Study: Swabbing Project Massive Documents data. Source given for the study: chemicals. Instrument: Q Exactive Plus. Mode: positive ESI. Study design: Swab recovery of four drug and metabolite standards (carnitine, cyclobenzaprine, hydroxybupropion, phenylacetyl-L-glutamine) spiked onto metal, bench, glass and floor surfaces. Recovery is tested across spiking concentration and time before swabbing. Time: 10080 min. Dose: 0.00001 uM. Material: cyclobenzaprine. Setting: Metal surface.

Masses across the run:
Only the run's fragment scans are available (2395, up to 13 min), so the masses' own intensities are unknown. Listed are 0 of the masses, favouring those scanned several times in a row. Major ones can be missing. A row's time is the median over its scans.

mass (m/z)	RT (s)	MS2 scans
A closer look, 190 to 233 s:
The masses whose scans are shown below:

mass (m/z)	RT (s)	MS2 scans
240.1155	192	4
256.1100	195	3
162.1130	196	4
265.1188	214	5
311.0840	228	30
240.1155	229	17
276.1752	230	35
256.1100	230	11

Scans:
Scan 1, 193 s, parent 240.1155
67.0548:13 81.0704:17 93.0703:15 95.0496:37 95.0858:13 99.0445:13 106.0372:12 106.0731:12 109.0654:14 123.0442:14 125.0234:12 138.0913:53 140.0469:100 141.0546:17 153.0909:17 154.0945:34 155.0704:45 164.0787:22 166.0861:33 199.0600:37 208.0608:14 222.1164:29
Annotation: Low-mass fragments fit 109.0654 C7H9O+, 95.0858 C7H11+, 93.0703 C7H9+, 81.0704 C6H9+, 67.0548 C5H7+.

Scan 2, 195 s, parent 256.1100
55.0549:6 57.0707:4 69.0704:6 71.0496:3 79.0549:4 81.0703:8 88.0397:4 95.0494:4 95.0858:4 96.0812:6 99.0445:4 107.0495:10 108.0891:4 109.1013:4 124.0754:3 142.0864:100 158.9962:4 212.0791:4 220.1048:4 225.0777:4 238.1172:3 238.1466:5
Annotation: Likely formula C13H18ClNO2 ([M+H]+, ion C13H19ClNO2+). This scan alone may not settle the call.
Fragment ions:
- 55.0549 C4H7+
- 69.0704 C5H9+
- 81.0703 C6H9+
- 95.0494 C6H7O+
- 96.0812 C6H10N+
- 99.0445 C5H7O2+
- 107.0495 C7H7O+
- 142.0864 C7H12NO2+
Candidates for C13H18ClNO2 [M+H]+, with the chance of each:
- 10% hydroxybupropion, CC(NC(C)(C)CO)C(=O)c1cccc(Cl)c1
- 9% Radafaxine, CC1NC(C)(C)COC1(O)c1cccc(Cl)c1
- 81% something else

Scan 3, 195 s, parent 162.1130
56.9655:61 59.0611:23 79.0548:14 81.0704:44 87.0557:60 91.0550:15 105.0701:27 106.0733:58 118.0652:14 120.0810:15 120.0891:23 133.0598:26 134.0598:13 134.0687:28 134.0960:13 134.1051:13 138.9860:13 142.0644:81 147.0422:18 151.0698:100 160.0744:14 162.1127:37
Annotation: Ion formula probably C7H16NO3+. Some main peaks are unassigned, so the spectrum may be mixed.

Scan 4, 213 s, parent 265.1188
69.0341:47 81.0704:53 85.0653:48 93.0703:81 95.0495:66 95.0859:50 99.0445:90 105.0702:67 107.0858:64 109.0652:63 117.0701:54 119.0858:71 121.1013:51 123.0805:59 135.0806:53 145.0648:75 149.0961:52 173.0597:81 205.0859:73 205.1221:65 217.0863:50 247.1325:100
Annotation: Ion formula probably C13H17N2O4+.
Fragment ions:
- 69.0341 C4H5O+
- 81.0704 C6H9+
- 85.0653 C5H9O+
- 93.0703 C7H9+
- 95.0495 C6H7O+
- 95.0859 C7H11+
- 99.0445 C5H7O2+
- 105.0702 C8H9+
- 107.0858 C8H11+
- 109.0652 C7H9O+
- 117.0701 C9H9+
- 119.0858 C9H11+
- 121.1013 C9H13+
- 123.0805 C8H11O+
- 135.0806 C9H11O+
- 145.0648 C10H9O+
- 149.0961 C10H13O+
- 173.0597 C11H9O2+ loss of C2H8N2O2
- 205.0859 C12H13O3+ loss of CH4N2O

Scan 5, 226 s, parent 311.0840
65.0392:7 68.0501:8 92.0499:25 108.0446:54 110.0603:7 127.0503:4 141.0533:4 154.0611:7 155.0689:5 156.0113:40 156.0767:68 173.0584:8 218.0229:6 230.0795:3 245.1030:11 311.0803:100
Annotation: Likely Sulfadimethoxine, COc1cc(NS(=O)(=O)c2ccc(N)cc2)nc(OC)n1 or a close isomer (C12H14N4O4S, [M+H]+).
Fragment ions:
- 65.0392 C5H5+
- 68.0501 C4H6N+
- 92.0499 C6H6N+
- 108.0446 C6H6NO+
- 110.0603 C6H8NO+
- 127.0503 C5H7N2O2+
- 154.0611 C6H8N3O2+
- 156.0113 C6H6NO2S+
- 156.0767 C6H10N3O2+
- 173.0584 C9H7N3O+•
- 218.0229 C6H8N3O4S+ loss of C6H7N
- 245.1030 C12H13N4O2+ loss of H2O2S
- 311.0803 precursor
Candidates for C12H14N4O4S [M+H]+, with the chance of each:
- 37% Sulfadimethoxine, COc1cc(NS(=O)(=O)c2ccc(N)cc2)nc(OC)n1
- 11% Sulfadoxine, COc1ncnc(NS(=O)(=O)c2ccc(N)cc2)c1OC
- 4% sulphamoprine, COc1cc(OC)nc(NS(=O)(=O)c2ccc(N)cc2)n1
- 48% something else

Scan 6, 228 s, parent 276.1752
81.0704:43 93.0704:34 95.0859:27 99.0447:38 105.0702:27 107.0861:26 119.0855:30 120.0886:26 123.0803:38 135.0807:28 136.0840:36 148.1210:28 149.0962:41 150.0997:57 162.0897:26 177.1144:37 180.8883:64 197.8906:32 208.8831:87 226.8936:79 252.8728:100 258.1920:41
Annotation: Ion formula probably C20H22N+. This spectrum alone may not be enough to confirm it. Some main peaks are unassigned, so the spectrum may be mixed.

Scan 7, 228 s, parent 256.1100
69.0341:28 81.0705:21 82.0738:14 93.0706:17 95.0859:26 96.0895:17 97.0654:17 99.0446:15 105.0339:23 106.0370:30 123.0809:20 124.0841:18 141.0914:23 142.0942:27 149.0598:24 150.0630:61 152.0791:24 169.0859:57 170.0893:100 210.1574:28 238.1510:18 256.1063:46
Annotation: Low-mass fragments fit 99.0446 C5H7O2+, 97.0654 C6H9O+, 95.0859 C7H11+, 93.0706 C7H9+, 81.0705 C6H9+, 69.0341 C4H5O+.

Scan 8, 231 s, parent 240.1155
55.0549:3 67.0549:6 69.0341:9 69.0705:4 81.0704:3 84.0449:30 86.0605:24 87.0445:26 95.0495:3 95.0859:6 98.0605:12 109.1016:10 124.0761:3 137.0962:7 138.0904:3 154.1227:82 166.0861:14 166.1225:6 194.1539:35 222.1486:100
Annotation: Low-mass fragments fit 109.1016 C8H13+, 95.0859 C7H11+, 86.0605 C4H8NO+, 84.0449 C4H6NO+, 69.0341 C4H5O+, 67.0549 C5H7+. Often a marker: 84.0449 (glutamate or glutamine fragment); isomers are possible.

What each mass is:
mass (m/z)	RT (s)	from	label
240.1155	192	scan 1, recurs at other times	unassigned (perhaps background, or a peak's tail)
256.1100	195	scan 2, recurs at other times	probably C13H18ClNO2 [M+H]+ (perhaps background, or a peak's tail)
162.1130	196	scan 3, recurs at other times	tentatively C7H16NO3+ (the spectrum may be mixed) (perhaps background, or a peak's tail)
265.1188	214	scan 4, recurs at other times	tentatively C13H17N2O4+ (perhaps background, or a peak's tail)
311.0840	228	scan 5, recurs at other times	likely Sulfadimethoxine or an isomer, C12H14N4O4S [M+H]+, often an added standard (perhaps background, or a peak's tail)
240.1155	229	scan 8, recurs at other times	unassigned (perhaps background, or a peak's tail)
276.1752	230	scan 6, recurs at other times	tentatively C20H22N+ (the spectrum may be mixed) (perhaps background, or a peak's tail)
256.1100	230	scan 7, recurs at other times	unassigned (perhaps background, or a peak's tail)